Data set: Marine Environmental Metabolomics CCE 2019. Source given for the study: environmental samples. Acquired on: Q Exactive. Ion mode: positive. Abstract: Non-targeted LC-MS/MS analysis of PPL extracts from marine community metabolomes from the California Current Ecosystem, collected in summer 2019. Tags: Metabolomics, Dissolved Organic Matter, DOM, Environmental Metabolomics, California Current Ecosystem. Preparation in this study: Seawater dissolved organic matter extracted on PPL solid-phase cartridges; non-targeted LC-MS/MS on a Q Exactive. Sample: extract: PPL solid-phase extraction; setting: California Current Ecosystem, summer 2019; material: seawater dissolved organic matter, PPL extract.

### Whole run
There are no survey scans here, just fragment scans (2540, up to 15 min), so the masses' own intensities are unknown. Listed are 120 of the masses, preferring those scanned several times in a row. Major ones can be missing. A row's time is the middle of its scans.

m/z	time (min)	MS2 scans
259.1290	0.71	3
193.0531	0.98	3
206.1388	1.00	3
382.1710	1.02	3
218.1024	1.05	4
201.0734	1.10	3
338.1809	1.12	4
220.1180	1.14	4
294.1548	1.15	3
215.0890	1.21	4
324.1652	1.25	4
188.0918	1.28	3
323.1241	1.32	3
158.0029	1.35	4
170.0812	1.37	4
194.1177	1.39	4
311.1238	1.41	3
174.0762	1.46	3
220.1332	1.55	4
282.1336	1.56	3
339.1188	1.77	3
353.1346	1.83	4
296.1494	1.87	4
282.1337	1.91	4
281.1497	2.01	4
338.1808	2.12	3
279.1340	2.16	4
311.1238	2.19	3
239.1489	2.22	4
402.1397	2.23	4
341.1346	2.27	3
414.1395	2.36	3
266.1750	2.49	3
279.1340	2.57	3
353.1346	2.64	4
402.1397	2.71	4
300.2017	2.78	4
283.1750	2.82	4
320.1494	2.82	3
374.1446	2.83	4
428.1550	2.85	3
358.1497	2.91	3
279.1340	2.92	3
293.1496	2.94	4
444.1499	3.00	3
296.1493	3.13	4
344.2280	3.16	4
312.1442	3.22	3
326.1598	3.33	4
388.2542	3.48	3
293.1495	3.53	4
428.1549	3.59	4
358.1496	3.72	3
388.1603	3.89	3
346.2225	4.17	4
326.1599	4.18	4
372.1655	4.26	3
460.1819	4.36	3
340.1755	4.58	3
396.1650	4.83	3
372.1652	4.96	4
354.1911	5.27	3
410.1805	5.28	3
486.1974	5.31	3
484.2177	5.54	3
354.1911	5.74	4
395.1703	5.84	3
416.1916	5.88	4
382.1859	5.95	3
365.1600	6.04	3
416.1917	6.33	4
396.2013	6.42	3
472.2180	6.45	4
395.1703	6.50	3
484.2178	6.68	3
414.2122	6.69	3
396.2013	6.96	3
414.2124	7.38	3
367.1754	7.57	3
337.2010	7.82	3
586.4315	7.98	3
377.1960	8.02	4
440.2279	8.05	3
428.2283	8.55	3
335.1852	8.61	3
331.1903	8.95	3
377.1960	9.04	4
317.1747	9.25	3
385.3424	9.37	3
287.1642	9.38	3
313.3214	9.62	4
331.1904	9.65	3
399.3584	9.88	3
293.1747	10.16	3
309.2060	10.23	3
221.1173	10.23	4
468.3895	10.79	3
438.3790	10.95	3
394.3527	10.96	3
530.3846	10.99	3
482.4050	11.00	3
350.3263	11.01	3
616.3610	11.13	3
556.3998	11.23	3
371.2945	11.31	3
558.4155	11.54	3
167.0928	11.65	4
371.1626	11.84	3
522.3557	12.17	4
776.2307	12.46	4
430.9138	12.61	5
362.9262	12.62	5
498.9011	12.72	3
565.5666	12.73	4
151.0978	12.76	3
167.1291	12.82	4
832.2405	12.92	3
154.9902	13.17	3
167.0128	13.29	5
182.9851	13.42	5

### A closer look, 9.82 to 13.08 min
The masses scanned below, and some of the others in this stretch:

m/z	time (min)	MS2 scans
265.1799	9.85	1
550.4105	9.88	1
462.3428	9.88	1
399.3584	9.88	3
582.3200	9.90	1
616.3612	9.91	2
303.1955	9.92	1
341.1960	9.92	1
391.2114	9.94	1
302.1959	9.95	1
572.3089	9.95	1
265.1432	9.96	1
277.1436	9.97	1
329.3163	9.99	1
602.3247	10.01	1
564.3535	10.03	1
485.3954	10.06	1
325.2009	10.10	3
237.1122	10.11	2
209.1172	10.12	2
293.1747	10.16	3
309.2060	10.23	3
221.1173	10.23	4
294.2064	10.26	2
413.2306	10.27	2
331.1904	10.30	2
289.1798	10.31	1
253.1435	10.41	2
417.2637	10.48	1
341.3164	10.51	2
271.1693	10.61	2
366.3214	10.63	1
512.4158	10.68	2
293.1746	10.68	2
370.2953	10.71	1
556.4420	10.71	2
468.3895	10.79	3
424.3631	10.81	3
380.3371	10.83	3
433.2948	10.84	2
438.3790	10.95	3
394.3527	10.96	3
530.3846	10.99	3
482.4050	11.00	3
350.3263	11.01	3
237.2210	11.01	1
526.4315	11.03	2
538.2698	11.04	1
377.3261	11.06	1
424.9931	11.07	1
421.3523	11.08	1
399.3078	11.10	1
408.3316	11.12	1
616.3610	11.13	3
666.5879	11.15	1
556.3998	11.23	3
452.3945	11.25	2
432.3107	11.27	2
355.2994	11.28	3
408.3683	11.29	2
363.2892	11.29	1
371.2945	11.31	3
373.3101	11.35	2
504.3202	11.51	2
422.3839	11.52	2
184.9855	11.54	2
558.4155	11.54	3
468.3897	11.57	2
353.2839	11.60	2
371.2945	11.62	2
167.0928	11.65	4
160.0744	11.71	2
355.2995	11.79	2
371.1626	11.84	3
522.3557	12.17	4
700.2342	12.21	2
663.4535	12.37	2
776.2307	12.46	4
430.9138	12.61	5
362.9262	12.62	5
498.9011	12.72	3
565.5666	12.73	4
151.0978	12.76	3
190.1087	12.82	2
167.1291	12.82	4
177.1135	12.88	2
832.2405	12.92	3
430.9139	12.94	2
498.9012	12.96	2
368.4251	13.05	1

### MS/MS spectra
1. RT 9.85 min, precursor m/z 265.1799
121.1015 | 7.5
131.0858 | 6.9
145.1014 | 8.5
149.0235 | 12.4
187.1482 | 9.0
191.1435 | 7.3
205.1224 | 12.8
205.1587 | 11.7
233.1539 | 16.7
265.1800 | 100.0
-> C16H25O3+; most likely C16H24O3 as [M+H]+. No structure assigned. Estimated probability 0.86.
Peak assignments: 121.1015 C9H13+; 131.0858 C10H11+; 187.1482 C14H19+ (loss of C2H6O3); 191.1435 C13H19O+ (loss of C3H6O2); 205.1224 C13H17O2+ (loss of C3H8O); 205.1587 C14H21O+ (loss of C2H4O2); 233.1539 C15H21O2+ (loss of CH4O); 265.1800 C16H25O3+ (precursor)

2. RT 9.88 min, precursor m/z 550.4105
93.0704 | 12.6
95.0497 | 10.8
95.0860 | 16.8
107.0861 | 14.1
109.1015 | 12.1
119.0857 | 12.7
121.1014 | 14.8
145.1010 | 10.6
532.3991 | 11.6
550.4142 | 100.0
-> Composition C32H56NO6+; not identified further. Estimated probability 1.00.
Peak assignments: 93.0704 C7H9+; 95.0497 C6H7O+; 95.0860 C7H11+; 107.0861 C8H11+; 109.1015 C8H13+; 119.0857 C9H11+; 121.1014 C9H13+; 532.3991 C32H54NO5+ (loss of H2O); 550.4142 C32H56NO6+ (precursor)

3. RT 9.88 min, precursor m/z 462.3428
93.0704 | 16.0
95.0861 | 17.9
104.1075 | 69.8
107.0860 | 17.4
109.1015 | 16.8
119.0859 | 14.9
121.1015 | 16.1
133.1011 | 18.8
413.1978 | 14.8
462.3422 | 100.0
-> Tentatively LDGCC 14:0, CCCCCCCCCCCCCC(=O)OCC(O)COC(OCC[N+](C)(C)C)C(=O)[O-] or a related isomer (C24H47NO7, [M+H]+). A better scan would help confirm this. Estimated probability 0.61.
Peak assignments: 93.0704 C7H9+; 95.0861 C7H11+; 104.1075 C5H14NO+; 107.0860 C8H11+; 109.1015 C8H13+; 119.0859 C9H11+; 121.1015 C9H13+; 462.3422 C24H48NO7+ (precursor)
Chance of each structure for C24H47NO7 [M+H]+: 32% LDGCC 14:0, CCCCCCCCCCCCCC(=O)OCC(O)COC(OCC[N+](C)(C)C)C(=O)[O-]; 68% something else

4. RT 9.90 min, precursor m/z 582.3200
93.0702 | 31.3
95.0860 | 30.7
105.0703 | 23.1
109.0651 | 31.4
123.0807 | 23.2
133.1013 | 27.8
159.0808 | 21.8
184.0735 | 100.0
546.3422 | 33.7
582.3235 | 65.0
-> Low-mass fragments fit 123.0807 C8H11O+, 109.0651 C7H9O+, 105.0703 C8H9+, 95.0860 C7H11+, 93.0702 C7H9+.

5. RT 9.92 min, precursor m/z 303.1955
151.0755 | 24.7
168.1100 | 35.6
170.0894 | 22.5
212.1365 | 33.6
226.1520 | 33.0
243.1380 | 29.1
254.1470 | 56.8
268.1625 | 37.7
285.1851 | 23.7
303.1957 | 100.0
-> Tentative composition C19H27O3+. Estimated probability 0.73.
Peak assignments: 151.0755 C9H11O2+; 243.1380 C16H19O2+ (loss of C3H8O); 285.1851 C19H25O2+ (loss of H2O); 303.1957 C19H27O3+ (precursor)

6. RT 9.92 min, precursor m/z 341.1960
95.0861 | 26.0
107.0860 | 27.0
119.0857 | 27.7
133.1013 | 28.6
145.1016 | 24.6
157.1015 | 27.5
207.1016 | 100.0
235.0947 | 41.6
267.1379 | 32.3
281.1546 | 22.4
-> C18H29O6+; most likely C18H28O6 as [M+H]+. No structure assigned. Estimated probability 0.81.
Peak assignments: 95.0861 C7H11+; 107.0860 C8H11+; 119.0857 C9H11+; 157.1015 C12H13+; 207.1016 C12H15O3+

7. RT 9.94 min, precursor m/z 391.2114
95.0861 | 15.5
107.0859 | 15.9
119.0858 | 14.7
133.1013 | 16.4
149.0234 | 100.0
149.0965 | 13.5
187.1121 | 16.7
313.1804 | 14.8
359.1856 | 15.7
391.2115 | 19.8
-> C22H31O6+; most likely C22H30O6 as [M+H]+. No structure assigned. Estimated probability 0.83.
Peak assignments: 95.0861 C7H11+; 107.0859 C8H11+; 119.0858 C9H11+; 149.0234 C8H5O3+; 149.0965 C10H13O+; 187.1121 C13H15O+; 313.1804 C20H25O3+ (loss of C2H6O3); 359.1856 C21H27O5+ (loss of CH4O); 391.2115 C22H31O6+ (precursor)

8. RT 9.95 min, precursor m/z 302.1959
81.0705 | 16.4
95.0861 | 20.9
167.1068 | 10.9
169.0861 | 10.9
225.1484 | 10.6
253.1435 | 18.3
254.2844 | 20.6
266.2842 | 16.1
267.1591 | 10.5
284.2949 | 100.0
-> C15H28NO5+; most likely C15H24O5 as [M+NH4]+. No structure assigned.

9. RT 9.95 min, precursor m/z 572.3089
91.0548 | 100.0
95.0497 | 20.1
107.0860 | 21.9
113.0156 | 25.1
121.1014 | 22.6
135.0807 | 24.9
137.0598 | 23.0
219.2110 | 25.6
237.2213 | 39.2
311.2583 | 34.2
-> A weak lead: SQMG 16:1, C25H46O11S, [M+NH4]+. A better scan would help confirm this. Estimated probability 0.67.
Peak assignments: 91.0548 C7H7+; 95.0497 C6H7O+; 107.0860 C8H11+; 121.1014 C9H13+; 135.0807 C9H11O+; 137.0598 C8H9O2+; 219.2110 C16H27+; 237.2213 C16H29O+; 311.2583 C19H35O3+

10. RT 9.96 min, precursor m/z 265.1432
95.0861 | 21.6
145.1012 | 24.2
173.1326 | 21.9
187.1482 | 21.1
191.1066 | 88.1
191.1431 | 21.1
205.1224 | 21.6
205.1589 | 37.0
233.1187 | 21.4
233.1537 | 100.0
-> Level 3: related to the [M+H]+ ion of 3a-hydroxy-3,5a,9-trimethyl-2H,3H,3aH,4H,5H,5aH,6H,7H,8H,9bH-naphtho[1,2-b]furan-2-one, CC1=C2C3OC(=O)C(C)C3(O)CCC2(C)CCC1, with +O -H2 (+13.9793 Da). (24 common, 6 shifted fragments) Likely C15H20O4, observed as [M+H]+. The link is tentative.
Peak assignments: 95.0861 C7H11+; 187.1482 C14H19+ (loss of CH2O4); 191.1066 C12H15O2+ (loss of C3H6O2); 191.1431 C13H19O+ (loss of C2H2O3)

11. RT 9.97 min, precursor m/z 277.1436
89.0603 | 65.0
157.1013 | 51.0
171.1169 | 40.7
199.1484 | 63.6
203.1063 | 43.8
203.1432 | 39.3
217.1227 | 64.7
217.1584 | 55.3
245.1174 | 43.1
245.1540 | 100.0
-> Composition C16H21O4+; not identified further. Estimated probability 1.00.
Peak assignments: 157.1013 C12H13+; 171.1169 C13H15+; 199.1484 C15H19+ (loss of CH2O4); 203.1063 C13H15O2+ (loss of C3H6O2); 203.1432 C14H19O+ (loss of C2H2O3); 217.1227 C14H17O2+ (loss of C2H4O2); 245.1174 C15H17O3+ (loss of CH4O)

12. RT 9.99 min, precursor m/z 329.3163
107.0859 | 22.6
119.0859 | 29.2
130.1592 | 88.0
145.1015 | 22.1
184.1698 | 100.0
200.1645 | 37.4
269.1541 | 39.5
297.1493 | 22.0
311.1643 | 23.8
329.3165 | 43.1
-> Tentative composition C19H41N2O2+. Estimated probability 0.52.
Peak assignments: 107.0859 C8H11+; 119.0859 C9H11+; 130.1592 C8H20N+; 184.1698 C11H22NO+; 200.1645 C11H22NO2+; 329.3165 C19H41N2O2+ (precursor)

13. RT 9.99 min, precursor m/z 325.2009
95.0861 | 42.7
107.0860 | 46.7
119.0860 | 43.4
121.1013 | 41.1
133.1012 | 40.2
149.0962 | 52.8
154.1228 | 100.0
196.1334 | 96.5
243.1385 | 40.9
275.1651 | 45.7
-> Tentative composition C18H29O5+. Estimated probability 0.76.
Peak assignments: 95.0861 C7H11+; 107.0860 C8H11+; 119.0860 C9H11+; 121.1013 C9H13+; 149.0962 C10H13O+; 243.1385 C16H19O2+; 275.1651 C17H23O3+

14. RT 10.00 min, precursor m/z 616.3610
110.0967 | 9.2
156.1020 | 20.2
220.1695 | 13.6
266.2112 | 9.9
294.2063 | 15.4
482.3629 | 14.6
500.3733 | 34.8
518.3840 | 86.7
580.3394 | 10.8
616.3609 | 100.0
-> Candidate ion formulas, none certain: C31H55NO9P+, score 0.89. If right, neutral C31H54NO9P, [M+H]+. Under C31H55NO9P+: fragment formulas: 580.3394 C31H51NO7P+, 518.3840 C31H52NO5+, 294.2063 C17H28NO3+, 266.2112 C16H28NO2+, 220.1695 C14H22NO+, 156.1020 C8H14NO2+, 110.0967 C7H12N+. Mass differences fit H3PO4 to 518.3840.

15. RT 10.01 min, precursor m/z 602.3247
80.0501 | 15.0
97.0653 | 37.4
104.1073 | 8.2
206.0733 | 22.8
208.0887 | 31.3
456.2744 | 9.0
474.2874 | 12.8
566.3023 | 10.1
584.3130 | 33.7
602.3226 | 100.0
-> Candidate ion formulas, none certain: C33H49NO7P+, score 0.79. If right, neutral C33H48NO7P, [M+H]+. Under C33H49NO7P+: assigned product ions: 584.3130 C33H47NO6P+, 104.1073 C5H14NO+, 97.0653 C6H9O+, 80.0501 C5H6N+.

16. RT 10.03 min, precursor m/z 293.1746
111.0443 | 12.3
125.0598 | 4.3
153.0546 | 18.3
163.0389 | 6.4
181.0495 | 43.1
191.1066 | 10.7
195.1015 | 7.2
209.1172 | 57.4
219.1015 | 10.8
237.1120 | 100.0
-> C17H25O4+; most likely C17H24O4 as [M+H]+. No structure assigned. Estimated probability 0.84.
Peak assignments: 111.0443 C6H7O2+; 125.0598 C7H9O2+; 153.0546 C8H9O3+; 163.0389 C9H7O3+; 181.0495 C9H9O4+; 191.1066 C12H15O2+; 195.1015 C11H15O3+ (loss of C6H10O); 209.1172 C12H17O3+ (loss of C5H8O); 219.1015 C13H15O3+ (loss of C4H10O); 237.1120 C13H17O4+ (loss of C4H8)

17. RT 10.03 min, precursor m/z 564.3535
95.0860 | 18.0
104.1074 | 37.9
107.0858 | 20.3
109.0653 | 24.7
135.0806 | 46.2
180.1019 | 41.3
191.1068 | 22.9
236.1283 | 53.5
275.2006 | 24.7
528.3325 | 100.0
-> Composition C31H50NO8+; not identified further. Estimated probability 0.98.
Peak assignments: 95.0860 C7H11+; 104.1074 C5H14NO+; 107.0858 C8H11+; 109.0653 C7H9O+; 135.0806 C9H11O+; 180.1019 C10H14NO2+; 191.1068 C12H15O2+; 236.1283 C13H18NO3+; 275.2006 C18H27O2+; 528.3325 C31H46NO6+ (loss of 2 H2O)

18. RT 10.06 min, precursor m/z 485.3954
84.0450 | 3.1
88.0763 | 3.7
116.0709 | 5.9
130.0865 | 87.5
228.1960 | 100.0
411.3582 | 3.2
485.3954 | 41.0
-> Tentative composition C27H53N2O5+. Estimated probability 0.62.
Peak assignments: 116.0709 C5H10NO2+; 130.0865 C6H12NO2+; 228.1960 C13H26NO2+; 485.3954 C27H53N2O5+ (precursor)

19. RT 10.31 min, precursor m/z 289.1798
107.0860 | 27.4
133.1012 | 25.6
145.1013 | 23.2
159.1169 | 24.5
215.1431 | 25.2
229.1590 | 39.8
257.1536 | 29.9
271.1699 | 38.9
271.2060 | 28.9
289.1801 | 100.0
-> Level 3: related to the [M+H-H2O]+ ion of 7-hydroxy-1,4a-dimethyl-9-oxo-7-propan-2-yl-2,3,4,4b,5,6,10,10a-octahydrophenanthrene-1-carboxylic acid, CC(C)C1(O)C=C2C(=O)CC3C(C)(C(=O)O)CCCC3(C)C2CC1, with -C2H4 (-28.0313 Da). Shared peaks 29, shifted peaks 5. Ion formula C18H25O3+. The scaffold is a hypothesis.
Peak assignments: 107.0860 C8H11+; 159.1169 C12H15+; 215.1431 C15H19O+ (loss of C3H6O2); 271.1699 C18H23O2+ (loss of H2O); 289.1801 C18H25O3+ (precursor)

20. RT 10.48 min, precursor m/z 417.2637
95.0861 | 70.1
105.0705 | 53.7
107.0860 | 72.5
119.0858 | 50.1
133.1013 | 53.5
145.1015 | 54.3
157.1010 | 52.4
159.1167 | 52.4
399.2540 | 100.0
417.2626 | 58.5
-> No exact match. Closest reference: terpestacin, CC1=CCC2(C)C(=O)C(=O)C(=C(C)CO)C2CCC(C)C(O)CCC(C)=CCC1 ([M+H]+ 403.2843), shifted by +13.9793 (+O -H2). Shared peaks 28, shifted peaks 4. Likely C25H36O5, observed as [M+H]+. The scaffold is a hypothesis.
Peak assignments: 95.0861 C7H11+; 105.0705 C8H9+; 107.0860 C8H11+; 119.0858 C9H11+; 157.1010 C12H13+; 159.1167 C12H15+; 399.2540 C25H35O4+ (loss of H2O); 417.2626 C25H37O5+ (precursor)

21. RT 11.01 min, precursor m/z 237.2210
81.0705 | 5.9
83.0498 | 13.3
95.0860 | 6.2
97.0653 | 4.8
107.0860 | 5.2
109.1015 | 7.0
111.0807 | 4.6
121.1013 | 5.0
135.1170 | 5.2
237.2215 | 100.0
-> Composition C16H29O+; not identified further. Estimated probability 1.00.
Peak assignments: 81.0705 C6H9+; 83.0498 C5H7O+; 95.0860 C7H11+; 97.0653 C6H9O+; 107.0860 C8H11+; 109.1015 C8H13+; 111.0807 C7H11O+; 121.1013 C9H13+; 135.1170 C10H15+; 237.2215 C16H29O+ (precursor)

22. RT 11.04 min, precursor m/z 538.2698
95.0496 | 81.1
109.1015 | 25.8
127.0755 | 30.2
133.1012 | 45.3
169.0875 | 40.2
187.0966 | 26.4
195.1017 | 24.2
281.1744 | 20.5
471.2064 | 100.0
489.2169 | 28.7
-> Candidate ion formulas, none certain: C33H36N3O4+, score 0.49. Low-mass fragments fit 127.0755 C7H11O2+, 109.1015 C8H13+, 95.0496 C6H7O+.

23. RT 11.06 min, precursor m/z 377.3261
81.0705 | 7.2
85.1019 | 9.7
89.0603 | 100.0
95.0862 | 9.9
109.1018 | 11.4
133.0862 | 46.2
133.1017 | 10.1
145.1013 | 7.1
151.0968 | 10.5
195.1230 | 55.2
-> Tentatively 2-[2-[2-(2-tridecoxyethoxy)ethoxy]ethoxy]ethanol, CCCCCCCCCCCCCOCCOCCOCCOCCO or a related isomer (C21H44O5, [M+H]+). Estimated probability 0.58.
Peak assignments: 81.0705 C6H9+; 85.1019 C6H13+; 95.0862 C7H11+; 109.1018 C8H13+; 151.0968 C6H15O4+; 195.1230 C8H19O5+

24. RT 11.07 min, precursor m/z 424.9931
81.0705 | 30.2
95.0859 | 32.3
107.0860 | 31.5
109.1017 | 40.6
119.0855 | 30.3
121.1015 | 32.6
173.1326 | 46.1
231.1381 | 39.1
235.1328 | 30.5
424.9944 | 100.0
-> Low-mass fragments fit 173.1326 C13H17+, 121.1015 C9H13+, 119.0855 C9H11+, 109.1017 C8H13+, 107.0860 C8H11+, 95.0859 C7H11+, 81.0705 C6H9+.

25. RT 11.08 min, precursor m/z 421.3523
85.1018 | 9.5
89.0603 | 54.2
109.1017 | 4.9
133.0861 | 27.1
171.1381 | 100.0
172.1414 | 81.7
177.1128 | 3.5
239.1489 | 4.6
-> C23H49O6+; most likely C23H48O6 as [M+H]+. No structure assigned. Estimated probability 0.75.
Peak assignments: 85.1018 C6H13+; 109.1017 C8H13+; 171.1381 C10H19O2+; 239.1489 C10H23O6+
Chance of each structure for C23H48O6 [M+H]+: 26% 2-[2-[2-[2-(2-tridecoxyethoxy)ethoxy]ethoxy]ethoxy]ethanol, CCCCCCCCCCCCCOCCOCCOCCOCCOCCO; 74% something else

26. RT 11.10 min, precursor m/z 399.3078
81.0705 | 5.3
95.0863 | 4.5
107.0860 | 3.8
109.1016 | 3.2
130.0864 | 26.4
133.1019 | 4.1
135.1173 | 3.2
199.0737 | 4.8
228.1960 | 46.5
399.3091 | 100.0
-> Appears at about the same time as scan 23, and the two masses fit one molecule, C21H44O5, as [M+H]+ there and [M+Na]+ here. So this ion is probably C21H44NaO5+.

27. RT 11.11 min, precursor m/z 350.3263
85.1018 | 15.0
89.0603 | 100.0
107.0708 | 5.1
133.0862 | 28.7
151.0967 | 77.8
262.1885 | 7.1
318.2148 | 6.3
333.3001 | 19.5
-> Tentatively 2-[2-(2-tridecoxyethoxy)ethoxy]ethanol, CCCCCCCCCCCCCOCCOCCOCCO or a related isomer (C19H40O4, [M+NH4]+). Estimated probability 0.56.
Peak assignments: 85.1018 C6H13+; 107.0708 C4H11O3+; 151.0967 C6H15O4+; 333.3001 C19H41O4+ (loss of NH3)

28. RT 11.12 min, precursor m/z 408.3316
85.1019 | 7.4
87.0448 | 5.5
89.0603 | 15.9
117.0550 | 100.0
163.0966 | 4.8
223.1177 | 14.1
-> Likely methyl 2-[2-[2-(2-dodecoxyethoxy)ethoxy]ethoxy]acetate, CCCCCCCCCCCCOCCOCCOCCOCC(=O)OC or a close isomer (C21H42O6, [M+NH4]+). Estimated probability 0.73.
Peak assignments: 85.1019 C6H13+; 87.0448 C4H7O2+; 117.0550 C5H9O3+; 163.0966 C7H15O4+; 223.1177 C9H19O6+

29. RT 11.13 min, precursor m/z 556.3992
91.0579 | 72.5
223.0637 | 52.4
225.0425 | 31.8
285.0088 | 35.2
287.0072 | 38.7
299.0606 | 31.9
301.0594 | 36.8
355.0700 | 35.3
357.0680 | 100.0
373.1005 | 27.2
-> Composition C34H54NO5+; not identified further. A better scan would help confirm this. Some main peaks are unassigned, so the spectrum may be mixed.

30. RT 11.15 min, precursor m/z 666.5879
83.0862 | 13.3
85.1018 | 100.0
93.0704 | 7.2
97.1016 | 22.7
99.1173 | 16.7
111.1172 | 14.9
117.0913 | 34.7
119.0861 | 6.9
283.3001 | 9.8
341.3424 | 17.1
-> Low-mass fragments fit 119.0861 C9H11+, 117.0913 C6H13O2+, 111.1172 C8H15+, 99.1173 C7H15+, 97.1016 C7H13+, 93.0704 C7H9+, 85.1018 C6H13+, 83.0862 C6H11+.

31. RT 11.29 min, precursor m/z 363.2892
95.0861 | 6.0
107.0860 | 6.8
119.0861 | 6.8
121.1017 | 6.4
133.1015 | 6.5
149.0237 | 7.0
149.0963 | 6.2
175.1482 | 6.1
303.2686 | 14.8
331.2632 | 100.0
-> Composition C23H39O3+; not identified further. Estimated probability 1.00.
Peak assignments: 95.0861 C7H11+; 107.0860 C8H11+; 119.0861 C9H11+; 121.1017 C9H13+; 149.0963 C10H13O+; 175.1482 C13H19+; 303.2686 C21H35O+ (loss of C2H4O2); 331.2632 C22H35O2+ (loss of CH4O)

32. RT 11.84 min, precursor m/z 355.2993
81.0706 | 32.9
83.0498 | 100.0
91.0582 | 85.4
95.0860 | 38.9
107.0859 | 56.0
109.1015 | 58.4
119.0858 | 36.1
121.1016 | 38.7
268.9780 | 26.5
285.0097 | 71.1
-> Tentative composition C25H39O+. Estimated probability 0.84.
Peak assignments: 81.0706 C6H9+; 83.0498 C5H7O+; 95.0860 C7H11+; 107.0859 C8H11+; 109.1015 C8H13+; 119.0858 C9H11+; 121.1016 C9H13+

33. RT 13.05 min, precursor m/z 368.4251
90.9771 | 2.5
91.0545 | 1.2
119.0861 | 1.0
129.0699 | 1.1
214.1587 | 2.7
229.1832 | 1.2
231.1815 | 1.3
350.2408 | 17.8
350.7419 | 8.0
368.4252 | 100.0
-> Low-mass fragments fit 129.0699 C10H9+, 119.0861 C9H11+, 91.0545 C7H7+.

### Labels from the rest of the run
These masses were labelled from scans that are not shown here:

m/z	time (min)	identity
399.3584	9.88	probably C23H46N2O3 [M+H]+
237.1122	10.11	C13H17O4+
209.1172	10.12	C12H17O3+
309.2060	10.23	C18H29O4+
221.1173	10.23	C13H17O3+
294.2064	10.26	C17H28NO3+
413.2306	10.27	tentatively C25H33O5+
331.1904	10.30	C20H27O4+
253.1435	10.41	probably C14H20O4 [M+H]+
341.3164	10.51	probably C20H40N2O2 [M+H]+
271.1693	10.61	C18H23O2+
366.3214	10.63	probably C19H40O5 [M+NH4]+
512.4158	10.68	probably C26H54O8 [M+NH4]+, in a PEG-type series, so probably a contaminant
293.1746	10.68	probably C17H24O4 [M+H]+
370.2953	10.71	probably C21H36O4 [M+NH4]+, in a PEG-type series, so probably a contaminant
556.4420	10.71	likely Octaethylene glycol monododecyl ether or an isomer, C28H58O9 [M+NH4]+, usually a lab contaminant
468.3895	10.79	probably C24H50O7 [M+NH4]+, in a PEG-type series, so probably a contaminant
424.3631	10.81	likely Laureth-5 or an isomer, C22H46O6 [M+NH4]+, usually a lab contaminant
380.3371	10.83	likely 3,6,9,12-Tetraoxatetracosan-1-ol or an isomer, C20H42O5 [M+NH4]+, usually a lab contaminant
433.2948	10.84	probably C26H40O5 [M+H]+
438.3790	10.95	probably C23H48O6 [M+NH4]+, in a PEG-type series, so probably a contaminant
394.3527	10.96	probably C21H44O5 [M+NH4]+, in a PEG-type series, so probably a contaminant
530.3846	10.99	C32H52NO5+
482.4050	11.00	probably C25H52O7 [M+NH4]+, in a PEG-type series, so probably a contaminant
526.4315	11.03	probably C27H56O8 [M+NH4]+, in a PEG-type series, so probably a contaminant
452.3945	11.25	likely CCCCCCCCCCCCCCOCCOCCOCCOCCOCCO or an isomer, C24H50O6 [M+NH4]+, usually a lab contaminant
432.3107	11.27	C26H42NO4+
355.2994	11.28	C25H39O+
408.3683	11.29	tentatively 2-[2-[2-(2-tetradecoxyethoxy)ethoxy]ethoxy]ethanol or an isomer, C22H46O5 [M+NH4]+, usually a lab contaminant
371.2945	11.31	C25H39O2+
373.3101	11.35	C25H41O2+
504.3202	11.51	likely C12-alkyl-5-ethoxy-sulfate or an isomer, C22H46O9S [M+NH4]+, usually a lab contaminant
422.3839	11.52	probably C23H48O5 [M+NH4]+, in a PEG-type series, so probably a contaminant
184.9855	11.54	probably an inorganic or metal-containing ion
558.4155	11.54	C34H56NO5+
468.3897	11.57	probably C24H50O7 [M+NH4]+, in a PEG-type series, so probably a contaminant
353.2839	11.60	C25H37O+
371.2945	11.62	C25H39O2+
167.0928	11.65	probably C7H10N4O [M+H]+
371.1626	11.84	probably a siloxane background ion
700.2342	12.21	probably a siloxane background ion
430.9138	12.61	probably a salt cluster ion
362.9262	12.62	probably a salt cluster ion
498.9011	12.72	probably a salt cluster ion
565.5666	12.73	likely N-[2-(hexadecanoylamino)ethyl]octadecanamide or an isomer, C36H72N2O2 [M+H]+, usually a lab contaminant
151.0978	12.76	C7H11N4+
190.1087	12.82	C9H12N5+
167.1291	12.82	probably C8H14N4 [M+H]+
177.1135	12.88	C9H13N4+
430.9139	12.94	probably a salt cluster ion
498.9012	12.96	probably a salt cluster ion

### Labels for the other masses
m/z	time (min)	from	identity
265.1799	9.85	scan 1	probably C16H24O3 [M+H]+
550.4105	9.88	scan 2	C32H56NO6+
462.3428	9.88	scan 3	tentatively LDGCC 14:0 or an isomer, C24H47NO7 [M+H]+
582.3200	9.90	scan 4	unlabelled
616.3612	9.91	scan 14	unlabelled
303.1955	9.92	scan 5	tentatively C19H27O3+
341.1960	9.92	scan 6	probably C18H28O6 [M+H]+
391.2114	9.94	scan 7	probably C22H30O6 [M+H]+
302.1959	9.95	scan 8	probably C15H24O5 [M+NH4]+
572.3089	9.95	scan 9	tentatively SQMG 16:1, C25H46O11S [M+NH4]+
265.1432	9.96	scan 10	probably C15H20O4 [M+H]+
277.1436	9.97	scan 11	C16H21O4+
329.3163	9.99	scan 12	tentatively C19H41N2O2+
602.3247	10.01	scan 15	unlabelled
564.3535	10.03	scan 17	C31H50NO8+
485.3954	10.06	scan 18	tentatively C27H53N2O5+
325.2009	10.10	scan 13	tentatively C18H29O5+
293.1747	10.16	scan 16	probably C17H24O4 [M+H]+
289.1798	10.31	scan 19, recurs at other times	C18H25O3+ (perhaps background, or a peak's tail)
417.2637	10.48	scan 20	probably C25H36O5 [M+H]+
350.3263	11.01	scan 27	tentatively 2-[2-(2-tridecoxyethoxy)ethoxy]ethanol or an isomer, C19H40O4 [M+NH4]+, usually a lab contaminant
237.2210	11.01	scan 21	C16H29O+
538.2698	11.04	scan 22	unlabelled
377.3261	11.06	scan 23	tentatively 2-[2-[2-(2-tridecoxyethoxy)ethoxy]ethoxy]ethanol or an isomer, C21H44O5 [M+H]+, usually a lab contaminant
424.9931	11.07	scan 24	unlabelled
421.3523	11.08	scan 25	probably C23H48O6 [M+H]+
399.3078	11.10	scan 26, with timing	probably [M+Na]+ of the molecule that gives 377.3261 (C21H44O5), usually a lab contaminant
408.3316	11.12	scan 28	likely methyl 2-[2-[2-(2-dodecoxyethoxy)ethoxy]ethoxy]acetate or an isomer, C21H42O6 [M+NH4]+, usually a lab contaminant
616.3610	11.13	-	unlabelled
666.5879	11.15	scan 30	unlabelled
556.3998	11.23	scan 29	probably C34H54NO5+ (the spectrum may be mixed)
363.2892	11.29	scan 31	C23H39O3+
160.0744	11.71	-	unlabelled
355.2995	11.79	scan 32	tentatively C25H39O+
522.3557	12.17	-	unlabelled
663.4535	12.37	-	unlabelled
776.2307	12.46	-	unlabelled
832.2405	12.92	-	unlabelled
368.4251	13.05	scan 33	unlabelled

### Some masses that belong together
- At 11.06 min, 2 masses probably come from one molecule, tentatively 2-[2-[2-(2-tridecoxyethoxy)ethoxy]ethoxy]ethanol or an isomer (C21H44O5), usually a lab contaminant: 377.3261 [M+H]+ and 399.3078 [M+Na]+.